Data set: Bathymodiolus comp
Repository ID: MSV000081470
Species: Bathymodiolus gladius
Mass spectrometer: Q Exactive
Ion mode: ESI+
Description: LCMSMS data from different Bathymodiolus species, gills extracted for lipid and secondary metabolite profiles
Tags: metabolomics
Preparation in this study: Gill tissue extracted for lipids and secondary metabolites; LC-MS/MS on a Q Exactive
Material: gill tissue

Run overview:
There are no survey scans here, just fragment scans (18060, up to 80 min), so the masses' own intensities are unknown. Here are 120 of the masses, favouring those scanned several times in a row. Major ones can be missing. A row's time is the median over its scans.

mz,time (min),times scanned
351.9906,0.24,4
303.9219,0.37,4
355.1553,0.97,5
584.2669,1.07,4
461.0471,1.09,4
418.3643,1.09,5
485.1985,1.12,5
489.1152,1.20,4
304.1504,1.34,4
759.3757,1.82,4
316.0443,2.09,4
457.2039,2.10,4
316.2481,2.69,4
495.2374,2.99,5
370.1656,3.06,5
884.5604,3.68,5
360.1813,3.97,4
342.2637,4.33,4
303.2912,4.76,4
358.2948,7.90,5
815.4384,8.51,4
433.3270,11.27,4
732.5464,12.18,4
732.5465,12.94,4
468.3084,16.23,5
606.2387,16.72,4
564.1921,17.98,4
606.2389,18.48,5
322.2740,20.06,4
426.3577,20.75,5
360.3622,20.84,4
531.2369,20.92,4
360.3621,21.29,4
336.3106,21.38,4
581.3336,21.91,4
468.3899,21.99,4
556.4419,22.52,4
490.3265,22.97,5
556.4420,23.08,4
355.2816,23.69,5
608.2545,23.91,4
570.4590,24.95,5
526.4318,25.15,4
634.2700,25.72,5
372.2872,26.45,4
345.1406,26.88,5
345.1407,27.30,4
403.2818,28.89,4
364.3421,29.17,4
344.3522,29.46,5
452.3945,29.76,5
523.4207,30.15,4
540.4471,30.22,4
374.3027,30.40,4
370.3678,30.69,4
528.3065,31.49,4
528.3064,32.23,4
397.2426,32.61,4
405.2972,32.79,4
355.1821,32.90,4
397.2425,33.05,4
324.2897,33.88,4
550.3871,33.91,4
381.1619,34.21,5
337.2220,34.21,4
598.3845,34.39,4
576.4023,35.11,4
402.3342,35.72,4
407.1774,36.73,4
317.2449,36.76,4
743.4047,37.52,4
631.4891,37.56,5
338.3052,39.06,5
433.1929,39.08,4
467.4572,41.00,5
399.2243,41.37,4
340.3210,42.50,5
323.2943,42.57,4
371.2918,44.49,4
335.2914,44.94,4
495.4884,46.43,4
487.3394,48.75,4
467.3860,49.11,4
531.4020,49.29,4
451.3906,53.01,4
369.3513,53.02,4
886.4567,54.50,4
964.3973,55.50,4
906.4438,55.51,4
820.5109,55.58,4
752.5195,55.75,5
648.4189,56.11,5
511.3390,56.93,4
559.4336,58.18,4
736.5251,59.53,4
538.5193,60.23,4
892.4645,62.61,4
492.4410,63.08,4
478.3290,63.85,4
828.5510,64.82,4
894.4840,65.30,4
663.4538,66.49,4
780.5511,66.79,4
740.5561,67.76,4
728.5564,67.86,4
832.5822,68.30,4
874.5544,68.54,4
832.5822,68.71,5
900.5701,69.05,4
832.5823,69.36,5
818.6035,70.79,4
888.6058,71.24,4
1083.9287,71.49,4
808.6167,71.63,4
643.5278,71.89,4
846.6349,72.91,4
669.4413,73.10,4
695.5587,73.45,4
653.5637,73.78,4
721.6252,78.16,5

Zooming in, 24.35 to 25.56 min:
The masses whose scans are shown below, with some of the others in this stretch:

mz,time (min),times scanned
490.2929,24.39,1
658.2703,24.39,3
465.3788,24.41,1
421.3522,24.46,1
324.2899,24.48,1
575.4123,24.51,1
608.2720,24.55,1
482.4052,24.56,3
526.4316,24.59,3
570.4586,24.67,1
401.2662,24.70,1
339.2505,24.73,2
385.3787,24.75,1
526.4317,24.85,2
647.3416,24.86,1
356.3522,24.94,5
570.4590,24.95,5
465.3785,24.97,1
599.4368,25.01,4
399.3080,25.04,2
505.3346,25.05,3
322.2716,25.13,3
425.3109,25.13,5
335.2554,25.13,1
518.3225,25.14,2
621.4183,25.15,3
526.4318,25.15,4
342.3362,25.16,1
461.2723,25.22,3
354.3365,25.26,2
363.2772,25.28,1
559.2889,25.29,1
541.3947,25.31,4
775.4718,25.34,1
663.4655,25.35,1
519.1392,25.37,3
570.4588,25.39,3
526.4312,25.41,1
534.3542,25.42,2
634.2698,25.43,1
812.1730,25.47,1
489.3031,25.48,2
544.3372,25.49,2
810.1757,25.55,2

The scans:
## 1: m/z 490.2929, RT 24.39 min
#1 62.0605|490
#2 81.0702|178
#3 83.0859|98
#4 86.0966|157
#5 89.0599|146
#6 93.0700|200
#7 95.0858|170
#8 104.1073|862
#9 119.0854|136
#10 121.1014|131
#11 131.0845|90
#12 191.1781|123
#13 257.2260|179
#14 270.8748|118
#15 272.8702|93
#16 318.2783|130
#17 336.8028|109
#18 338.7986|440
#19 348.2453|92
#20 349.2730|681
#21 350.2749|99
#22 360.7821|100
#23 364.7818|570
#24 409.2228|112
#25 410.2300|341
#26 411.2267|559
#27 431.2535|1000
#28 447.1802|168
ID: Lipid: LPE 19:3 (C24H44NO7P, [M+H]+).
Annotated peaks: m/z 62.0605 C2H8NO+ | m/z 81.0702 C6H9+ | m/z 83.0859 C6H11+ | m/z 93.0700 C7H9+ | m/z 95.0858 C7H11+ | m/z 119.0854 C9H11+ | m/z 121.1014 C9H13+

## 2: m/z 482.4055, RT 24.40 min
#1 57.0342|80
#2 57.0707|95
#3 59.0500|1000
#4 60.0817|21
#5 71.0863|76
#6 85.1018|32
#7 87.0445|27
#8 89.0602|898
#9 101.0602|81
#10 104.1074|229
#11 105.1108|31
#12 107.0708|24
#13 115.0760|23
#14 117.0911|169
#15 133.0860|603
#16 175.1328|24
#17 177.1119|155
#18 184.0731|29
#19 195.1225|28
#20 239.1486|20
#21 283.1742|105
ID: The ion is C25H56NO7+. Confidence 0.97.
Annotated peaks: m/z 57.0342 C3H5O+ | m/z 57.0707 C4H9+ | m/z 59.0500 C3H7O+ | m/z 71.0863 C5H11+ | m/z 101.0602 C5H9O2+ | m/z 117.0911 C6H13O2+

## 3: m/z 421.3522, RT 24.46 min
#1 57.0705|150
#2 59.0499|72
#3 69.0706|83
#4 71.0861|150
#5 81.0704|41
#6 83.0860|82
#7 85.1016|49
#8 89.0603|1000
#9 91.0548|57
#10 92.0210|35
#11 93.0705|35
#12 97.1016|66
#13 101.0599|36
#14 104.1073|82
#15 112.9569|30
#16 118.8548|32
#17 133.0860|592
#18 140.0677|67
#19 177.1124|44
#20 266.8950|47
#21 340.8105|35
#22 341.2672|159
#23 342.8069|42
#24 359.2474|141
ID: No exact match. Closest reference: Laureth-5, CCCCCCCCCCCCOCCOCCOCCOCCOCCO ([M+H]+ 407.3367), shifted by +14.0157 (+CH2). Formula C23H48O6, [M+H]+. The link is tentative.
Annotated peaks: m/z 57.0705 C4H9+ | m/z 59.0499 C3H7O+ | m/z 69.0706 C5H9+ | m/z 71.0861 C5H11+ | m/z 83.0860 C6H11+ | m/z 85.1016 C6H13+ | m/z 97.1016 C7H13+ | m/z 101.0599 C5H9O2+

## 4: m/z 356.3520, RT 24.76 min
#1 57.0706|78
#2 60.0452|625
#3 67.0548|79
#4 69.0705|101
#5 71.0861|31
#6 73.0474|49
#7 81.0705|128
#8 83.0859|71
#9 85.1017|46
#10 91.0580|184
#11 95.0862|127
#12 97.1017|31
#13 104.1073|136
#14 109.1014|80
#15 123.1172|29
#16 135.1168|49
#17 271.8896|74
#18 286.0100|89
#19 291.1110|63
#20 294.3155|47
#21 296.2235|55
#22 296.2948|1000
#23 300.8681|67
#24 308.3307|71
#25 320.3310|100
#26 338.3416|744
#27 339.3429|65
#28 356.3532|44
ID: C22H46NO2+; most likely C22H45NO2 as [M+H]+. No structure assigned. Confidence 0.98.
Annotated peaks: m/z 57.0706 C4H9+ | m/z 60.0452 C2H6NO+ | m/z 67.0548 C5H7+ | m/z 69.0705 C5H9+ | m/z 81.0705 C6H9+ | m/z 83.0859 C6H11+ | m/z 85.1017 C6H13+ | m/z 95.0862 C7H11+ | m/z 104.1073 C5H14NO+ | m/z 109.1014 C8H13+ | m/z 135.1168 C10H15+ | m/z 296.2948 C19H38NO+ | m/z 356.3532 C22H46NO2+ precursor

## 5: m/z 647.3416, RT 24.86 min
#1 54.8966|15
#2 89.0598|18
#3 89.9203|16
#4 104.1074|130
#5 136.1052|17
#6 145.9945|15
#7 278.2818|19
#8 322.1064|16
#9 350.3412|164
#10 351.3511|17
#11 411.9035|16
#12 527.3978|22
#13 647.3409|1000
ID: Fragments with one fitting formula: 104.1074 C5H14NO+, 89.0598 C4H9O2+. Commonly read as 104.1074 (choline), though other structures fit. Formula: undetermined. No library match.

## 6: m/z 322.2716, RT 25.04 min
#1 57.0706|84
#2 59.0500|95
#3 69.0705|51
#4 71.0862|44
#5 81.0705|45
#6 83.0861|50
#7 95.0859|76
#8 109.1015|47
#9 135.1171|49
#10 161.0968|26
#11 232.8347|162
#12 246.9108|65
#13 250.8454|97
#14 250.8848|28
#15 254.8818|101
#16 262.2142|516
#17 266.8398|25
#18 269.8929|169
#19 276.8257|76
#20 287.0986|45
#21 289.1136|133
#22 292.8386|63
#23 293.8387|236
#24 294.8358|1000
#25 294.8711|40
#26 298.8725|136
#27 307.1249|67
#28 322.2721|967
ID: Fragments with one fitting formula: 95.0859 C7H11+, 69.0705 C5H9+. Formula: undetermined. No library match.

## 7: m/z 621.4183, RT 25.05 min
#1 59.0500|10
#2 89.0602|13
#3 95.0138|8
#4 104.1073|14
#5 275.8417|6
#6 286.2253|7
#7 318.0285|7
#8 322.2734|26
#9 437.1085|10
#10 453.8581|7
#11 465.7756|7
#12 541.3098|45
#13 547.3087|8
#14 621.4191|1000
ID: The ion is C30H62NaO11+. Another ion of the same compound would help confirm this.

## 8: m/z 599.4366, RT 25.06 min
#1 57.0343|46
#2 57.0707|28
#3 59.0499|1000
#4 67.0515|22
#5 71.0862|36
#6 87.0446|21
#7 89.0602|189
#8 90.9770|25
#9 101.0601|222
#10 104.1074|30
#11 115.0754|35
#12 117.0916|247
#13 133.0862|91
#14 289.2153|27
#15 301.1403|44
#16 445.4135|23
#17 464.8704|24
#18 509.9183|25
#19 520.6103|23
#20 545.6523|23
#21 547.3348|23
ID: [M+H]+ of C30H62O11; a weak lead is CC(O)COC(C)COC(C)COC(C)COC(C)COCC(C)OCC(C)OCC(C)OCC(C)OCC(C)O or something close to it. Confidence 0.52. Likely class: Organooxygen compounds.
Annotated peaks: m/z 57.0343 C3H5O+ | m/z 59.0499 C3H7O+ | m/z 89.0602 C4H9O2+ | m/z 101.0601 C5H9O2+ | m/z 117.0916 C6H13O2+ | m/z 133.0862 C6H13O3+

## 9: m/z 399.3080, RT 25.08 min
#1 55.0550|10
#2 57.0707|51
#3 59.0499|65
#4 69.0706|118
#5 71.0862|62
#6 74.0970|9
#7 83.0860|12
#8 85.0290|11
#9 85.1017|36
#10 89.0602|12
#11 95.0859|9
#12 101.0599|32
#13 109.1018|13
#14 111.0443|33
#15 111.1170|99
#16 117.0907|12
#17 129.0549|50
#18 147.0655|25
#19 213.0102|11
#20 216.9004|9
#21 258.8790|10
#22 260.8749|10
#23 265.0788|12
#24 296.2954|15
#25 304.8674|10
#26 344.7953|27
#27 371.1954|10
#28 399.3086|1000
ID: Fragments with one fitting formula: 147.0655 C6H11O4+, 129.0549 C6H9O3+, 111.1170 C8H15+, 111.0443 C6H7O2+, 109.1018 C8H13+, 101.0599 C5H9O2+, 95.0859 C7H11+, 89.0602 C4H9O2+, 85.1017 C6H13+, 85.0290 C4H5O2+, 83.0860 C6H11+, 74.0970 C4H12N+, 71.0862 C5H11+. Formula: undetermined. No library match.

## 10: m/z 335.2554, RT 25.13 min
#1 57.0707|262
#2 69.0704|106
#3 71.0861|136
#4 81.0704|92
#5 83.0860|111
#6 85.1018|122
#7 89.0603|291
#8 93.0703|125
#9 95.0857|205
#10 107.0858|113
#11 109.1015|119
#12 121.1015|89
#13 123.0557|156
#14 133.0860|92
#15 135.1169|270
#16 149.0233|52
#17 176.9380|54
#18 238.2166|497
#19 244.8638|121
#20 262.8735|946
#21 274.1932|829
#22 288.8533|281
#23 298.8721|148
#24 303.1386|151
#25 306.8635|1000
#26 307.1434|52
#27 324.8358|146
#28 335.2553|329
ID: Fragments with one fitting formula: 135.1169 C10H15+, 133.0860 C6H13O3+, 123.0557 C6H7N2O+, 121.1015 C9H13+, 109.1015 C8H13+, 107.0858 C8H11+, 95.0857 C7H11+, 93.0703 C7H9+, 89.0603 C4H9O2+, 85.1018 C6H13+, 83.0860 C6H11+, 81.0704 C6H9+, 71.0861 C5H11+, 69.0704 C5H9+. Commonly read as 89.0603 (polyethylene glycol unit), though other structures fit. Formula: undetermined. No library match.

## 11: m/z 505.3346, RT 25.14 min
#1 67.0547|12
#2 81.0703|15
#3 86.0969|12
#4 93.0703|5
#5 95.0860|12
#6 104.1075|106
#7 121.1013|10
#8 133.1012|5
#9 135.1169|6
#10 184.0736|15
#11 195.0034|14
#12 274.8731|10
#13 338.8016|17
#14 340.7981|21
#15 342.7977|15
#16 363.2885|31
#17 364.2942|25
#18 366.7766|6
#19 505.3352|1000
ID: Fragments with one fitting formula: 135.1169 C10H15+, 121.1013 C9H13+, 104.1075 C5H14NO+, 95.0860 C7H11+, 86.0969 C5H12N+, 81.0703 C6H9+, 67.0547 C5H7+. Commonly read as 104.1075 (choline), though other structures fit. Formula: undetermined. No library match.

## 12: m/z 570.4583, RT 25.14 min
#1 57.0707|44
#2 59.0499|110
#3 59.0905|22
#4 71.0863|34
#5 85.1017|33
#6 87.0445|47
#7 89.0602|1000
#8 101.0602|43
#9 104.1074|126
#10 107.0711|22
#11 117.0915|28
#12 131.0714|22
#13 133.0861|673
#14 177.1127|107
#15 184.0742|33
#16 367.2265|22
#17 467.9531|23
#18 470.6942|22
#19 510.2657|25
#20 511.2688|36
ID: Ion formula probably C29H64NO9+. Confidence 0.66.
Annotated peaks: m/z 57.0707 C4H9+ | m/z 59.0499 C3H7O+ | m/z 87.0445 C4H7O2+ | m/z 89.0602 C4H9O2+ | m/z 101.0602 C5H9O2+ | m/z 133.0861 C6H13O3+ | m/z 177.1127 C8H17O4+
Structure candidates for C29H60O9 [M+NH4]+, most likely first: CCCCCCCCCCCCCOCCOCCOCCOCCOCCOCCOCCOCCO 0.13 | CCCCCCCCCCCCOCC(C)OCCOCCOCCOCCOCCOCCOCCO 0.04 | none of these 0.83

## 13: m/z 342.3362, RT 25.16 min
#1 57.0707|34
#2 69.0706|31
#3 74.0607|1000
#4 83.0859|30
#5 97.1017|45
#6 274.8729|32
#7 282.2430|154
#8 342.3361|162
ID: C21H44NO2+; most likely C21H43NO2 as [M+H]+. No structure assigned. Confidence 0.88.
Annotated peaks: m/z 74.0607 C3H8NO+ | m/z 97.1017 C7H13+ | m/z 342.3361 C21H44NO2+ precursor

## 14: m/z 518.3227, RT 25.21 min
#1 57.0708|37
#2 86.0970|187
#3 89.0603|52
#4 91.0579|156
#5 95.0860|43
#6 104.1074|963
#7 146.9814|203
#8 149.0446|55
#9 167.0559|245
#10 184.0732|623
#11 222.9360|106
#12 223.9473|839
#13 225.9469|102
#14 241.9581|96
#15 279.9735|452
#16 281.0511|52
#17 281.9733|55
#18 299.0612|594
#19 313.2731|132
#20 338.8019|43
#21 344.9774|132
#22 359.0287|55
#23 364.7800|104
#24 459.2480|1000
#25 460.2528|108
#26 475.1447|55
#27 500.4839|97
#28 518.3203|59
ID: Ion formula probably C24H50NNaO7P+.

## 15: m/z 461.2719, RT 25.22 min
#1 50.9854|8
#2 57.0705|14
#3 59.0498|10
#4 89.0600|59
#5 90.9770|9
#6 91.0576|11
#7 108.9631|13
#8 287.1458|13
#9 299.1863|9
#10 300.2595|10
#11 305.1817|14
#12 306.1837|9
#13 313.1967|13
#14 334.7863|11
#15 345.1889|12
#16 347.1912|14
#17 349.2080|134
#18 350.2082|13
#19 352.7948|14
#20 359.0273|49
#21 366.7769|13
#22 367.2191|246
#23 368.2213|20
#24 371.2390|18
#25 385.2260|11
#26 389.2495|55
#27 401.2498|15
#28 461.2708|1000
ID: Ion formula probably C21H42NaO9+. This spectrum alone may not be enough to confirm it.

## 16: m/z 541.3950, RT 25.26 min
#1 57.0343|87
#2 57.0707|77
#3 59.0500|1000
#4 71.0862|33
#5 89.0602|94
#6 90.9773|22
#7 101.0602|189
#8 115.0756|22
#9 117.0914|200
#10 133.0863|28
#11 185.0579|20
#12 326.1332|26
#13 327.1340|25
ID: [M+H]+ of C27H56O10; probably PPG (9), CC(O)COC(C)COC(C)COC(C)COC(C)COC(C)COC(C)COC(C)COC(C)CO or a near isomer. Confidence 0.90. Likely class: Organooxygen compounds.
Annotated peaks: m/z 57.0343 C3H5O+ | m/z 57.0707 C4H9+ | m/z 59.0500 C3H7O+ | m/z 89.0602 C4H9O2+ | m/z 101.0602 C5H9O2+ | m/z 117.0914 C6H13O2+
Structure candidates for C27H56O10 [M+H]+, most likely first: PPG (9), CC(O)COC(C)COC(C)COC(C)COC(C)COC(C)COC(C)COC(C)COC(C)CO 0.45 | none of these 0.55

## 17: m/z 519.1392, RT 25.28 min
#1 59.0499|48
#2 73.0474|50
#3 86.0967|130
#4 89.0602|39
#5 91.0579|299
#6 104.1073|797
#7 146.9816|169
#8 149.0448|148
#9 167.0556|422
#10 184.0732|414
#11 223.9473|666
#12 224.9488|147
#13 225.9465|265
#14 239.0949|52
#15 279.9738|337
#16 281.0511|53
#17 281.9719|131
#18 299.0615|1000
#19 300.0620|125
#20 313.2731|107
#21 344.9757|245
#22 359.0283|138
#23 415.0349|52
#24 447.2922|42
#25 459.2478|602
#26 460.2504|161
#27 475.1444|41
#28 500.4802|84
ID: Likely siloxane background ion. A better scan would help confirm this. Confidence 0.93.

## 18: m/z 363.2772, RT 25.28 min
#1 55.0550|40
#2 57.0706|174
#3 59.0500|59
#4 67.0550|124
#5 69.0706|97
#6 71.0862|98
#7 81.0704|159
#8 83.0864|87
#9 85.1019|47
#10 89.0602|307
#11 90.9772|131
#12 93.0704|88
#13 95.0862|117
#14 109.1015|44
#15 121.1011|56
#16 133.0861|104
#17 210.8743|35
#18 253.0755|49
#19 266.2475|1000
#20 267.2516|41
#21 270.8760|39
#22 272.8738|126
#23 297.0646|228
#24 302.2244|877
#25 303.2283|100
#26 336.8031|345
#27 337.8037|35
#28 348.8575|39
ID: Fragments with one fitting formula: 133.0861 C6H13O3+, 121.1011 C9H13+, 95.0862 C7H11+, 93.0704 C7H9+, 89.0602 C4H9O2+, 81.0704 C6H9+, 71.0862 C5H11+. Commonly read as 89.0602 (polyethylene glycol unit), though other structures fit. Formula: undetermined. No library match.

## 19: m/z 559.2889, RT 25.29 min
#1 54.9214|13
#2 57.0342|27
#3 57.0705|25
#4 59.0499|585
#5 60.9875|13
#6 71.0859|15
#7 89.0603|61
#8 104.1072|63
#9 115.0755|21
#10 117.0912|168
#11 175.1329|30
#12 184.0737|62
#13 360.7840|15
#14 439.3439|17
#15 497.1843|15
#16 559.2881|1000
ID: Fragments with one fitting formula: 117.0912 C6H13O2+, 104.1072 C5H14NO+, 89.0603 C4H9O2+. Formula: undetermined. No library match.

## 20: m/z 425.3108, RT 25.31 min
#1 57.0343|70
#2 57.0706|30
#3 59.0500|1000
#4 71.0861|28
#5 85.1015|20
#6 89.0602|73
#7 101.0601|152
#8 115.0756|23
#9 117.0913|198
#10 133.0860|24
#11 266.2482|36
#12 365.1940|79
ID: [M+H]+ of C21H44O8, probably PPG (7), CC(O)COC(C)COC(C)COC(C)COC(C)COC(C)COC(C)CO. Confidence 0.71.
Annotated peaks: m/z 57.0343 C3H5O+ | m/z 59.0500 C3H7O+ | m/z 89.0602 C4H9O2+ (piece *COC(C)CO) | m/z 101.0601 C5H9O2+ | m/z 117.0913 C6H13O2+
Structure candidates for C21H44O8 [M+H]+, most likely first: PPG (7), CC(O)COC(C)COC(C)COC(C)COC(C)COC(C)COC(C)CO 0.71 | none of these 0.29

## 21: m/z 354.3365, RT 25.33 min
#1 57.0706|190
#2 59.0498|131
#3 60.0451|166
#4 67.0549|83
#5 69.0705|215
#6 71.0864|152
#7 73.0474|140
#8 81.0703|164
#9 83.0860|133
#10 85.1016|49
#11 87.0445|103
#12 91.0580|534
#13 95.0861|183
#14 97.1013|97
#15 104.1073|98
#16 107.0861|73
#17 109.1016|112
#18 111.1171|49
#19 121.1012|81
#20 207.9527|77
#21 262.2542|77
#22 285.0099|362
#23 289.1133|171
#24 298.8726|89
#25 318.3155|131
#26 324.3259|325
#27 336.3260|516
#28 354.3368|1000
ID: The ion is C22H44NO2+.

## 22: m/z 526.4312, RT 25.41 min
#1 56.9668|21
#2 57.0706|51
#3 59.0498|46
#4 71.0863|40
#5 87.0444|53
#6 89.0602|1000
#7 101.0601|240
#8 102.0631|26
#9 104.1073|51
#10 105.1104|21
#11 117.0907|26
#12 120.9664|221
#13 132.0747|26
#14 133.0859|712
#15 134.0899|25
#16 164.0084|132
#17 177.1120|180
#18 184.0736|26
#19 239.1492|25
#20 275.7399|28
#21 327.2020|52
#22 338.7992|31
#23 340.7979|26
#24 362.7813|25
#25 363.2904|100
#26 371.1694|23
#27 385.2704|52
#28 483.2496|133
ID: Ion formula probably C27H60NO8+. Confidence 0.65. Likely class: Organooxygen compounds.
Annotated peaks: m/z 57.0706 C4H9+ | m/z 59.0498 C3H7O+ | m/z 71.0863 C5H11+ | m/z 87.0444 C4H7O2+ | m/z 101.0601 C5H9O2+ | m/z 327.2020 C14H31O8+

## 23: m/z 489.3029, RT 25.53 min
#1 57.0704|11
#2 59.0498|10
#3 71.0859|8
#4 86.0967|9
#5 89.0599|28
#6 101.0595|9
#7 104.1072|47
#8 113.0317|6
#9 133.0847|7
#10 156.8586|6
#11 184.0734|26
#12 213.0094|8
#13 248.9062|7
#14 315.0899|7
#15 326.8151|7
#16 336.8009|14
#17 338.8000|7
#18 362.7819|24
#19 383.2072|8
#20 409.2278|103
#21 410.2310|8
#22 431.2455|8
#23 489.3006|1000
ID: Fragments with one fitting formula: 104.1072 C5H14NO+, 101.0595 C5H9O2+, 89.0599 C4H9O2+, 86.0967 C5H12N+, 71.0859 C5H11+, 59.0498 C3H7O+, 57.0704 C4H9+. Commonly read as 104.1072 (choline), 89.0599 (polyethylene glycol unit), though other structures fit. Formula: undetermined. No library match.

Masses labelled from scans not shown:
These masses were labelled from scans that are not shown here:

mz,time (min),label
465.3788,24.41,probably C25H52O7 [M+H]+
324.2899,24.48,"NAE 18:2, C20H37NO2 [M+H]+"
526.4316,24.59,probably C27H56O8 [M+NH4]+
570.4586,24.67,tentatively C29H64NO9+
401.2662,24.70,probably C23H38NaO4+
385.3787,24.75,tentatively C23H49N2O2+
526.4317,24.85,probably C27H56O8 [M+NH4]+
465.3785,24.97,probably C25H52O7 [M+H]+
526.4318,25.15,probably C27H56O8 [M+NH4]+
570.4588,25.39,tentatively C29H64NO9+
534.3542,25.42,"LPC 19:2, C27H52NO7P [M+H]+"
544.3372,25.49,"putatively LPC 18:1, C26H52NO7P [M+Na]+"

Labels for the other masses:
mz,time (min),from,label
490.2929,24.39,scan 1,"LPE 19:3, C24H44NO7P [M+H]+"
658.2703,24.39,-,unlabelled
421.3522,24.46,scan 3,probably C23H48O6 [M+H]+
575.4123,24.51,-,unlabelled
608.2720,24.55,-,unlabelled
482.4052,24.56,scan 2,C25H56NO7+
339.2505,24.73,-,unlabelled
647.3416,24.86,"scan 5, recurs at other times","unlabelled (perhaps background, or a peak's tail)"
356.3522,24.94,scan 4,probably C22H45NO2 [M+H]+
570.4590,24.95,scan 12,tentatively C29H64NO9+
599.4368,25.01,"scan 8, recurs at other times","tentatively CC(O)COC(C)COC(C)COC(C)COC(C)COCC(C)OCC(C)OCC(C)OCC(C)OCC(C)O or an isomer, C30H62O11 [M+H]+, usually a lab contaminant (perhaps background, or a peak's tail)"
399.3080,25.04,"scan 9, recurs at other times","unlabelled (perhaps background, or a peak's tail)"
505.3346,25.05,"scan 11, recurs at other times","unlabelled (perhaps background, or a peak's tail)"
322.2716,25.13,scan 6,unlabelled
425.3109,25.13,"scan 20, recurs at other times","likely PPG (7), C21H44O8 [M+H]+, usually a lab contaminant (perhaps background, or a peak's tail)"
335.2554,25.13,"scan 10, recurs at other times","unlabelled (perhaps background, or a peak's tail)"
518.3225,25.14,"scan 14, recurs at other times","tentatively C24H50NNaO7P+ (perhaps background, or a peak's tail)"
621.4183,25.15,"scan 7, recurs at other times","probably C30H62NaO11+ (perhaps background, or a peak's tail)"
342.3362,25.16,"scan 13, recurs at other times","probably C21H43NO2 [M+H]+ (perhaps background, or a peak's tail)"
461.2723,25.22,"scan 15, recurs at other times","tentatively C21H42NaO9+ (perhaps background, or a peak's tail)"
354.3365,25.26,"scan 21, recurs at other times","probably C22H44NO2+ (perhaps background, or a peak's tail)"
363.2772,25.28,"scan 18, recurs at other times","unlabelled (perhaps background, or a peak's tail)"
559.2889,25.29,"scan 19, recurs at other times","unlabelled (perhaps background, or a peak's tail)"
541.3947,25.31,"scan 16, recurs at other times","likely PPG (9) or an isomer, C27H56O10 [M+H]+, usually a lab contaminant (perhaps background, or a peak's tail)"
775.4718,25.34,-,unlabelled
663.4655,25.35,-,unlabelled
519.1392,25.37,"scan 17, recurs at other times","probably a siloxane background ion (perhaps background, or a peak's tail)"
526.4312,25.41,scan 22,tentatively C27H60NO8+
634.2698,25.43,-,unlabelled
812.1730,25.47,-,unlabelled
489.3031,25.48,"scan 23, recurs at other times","unlabelled (perhaps background, or a peak's tail)"
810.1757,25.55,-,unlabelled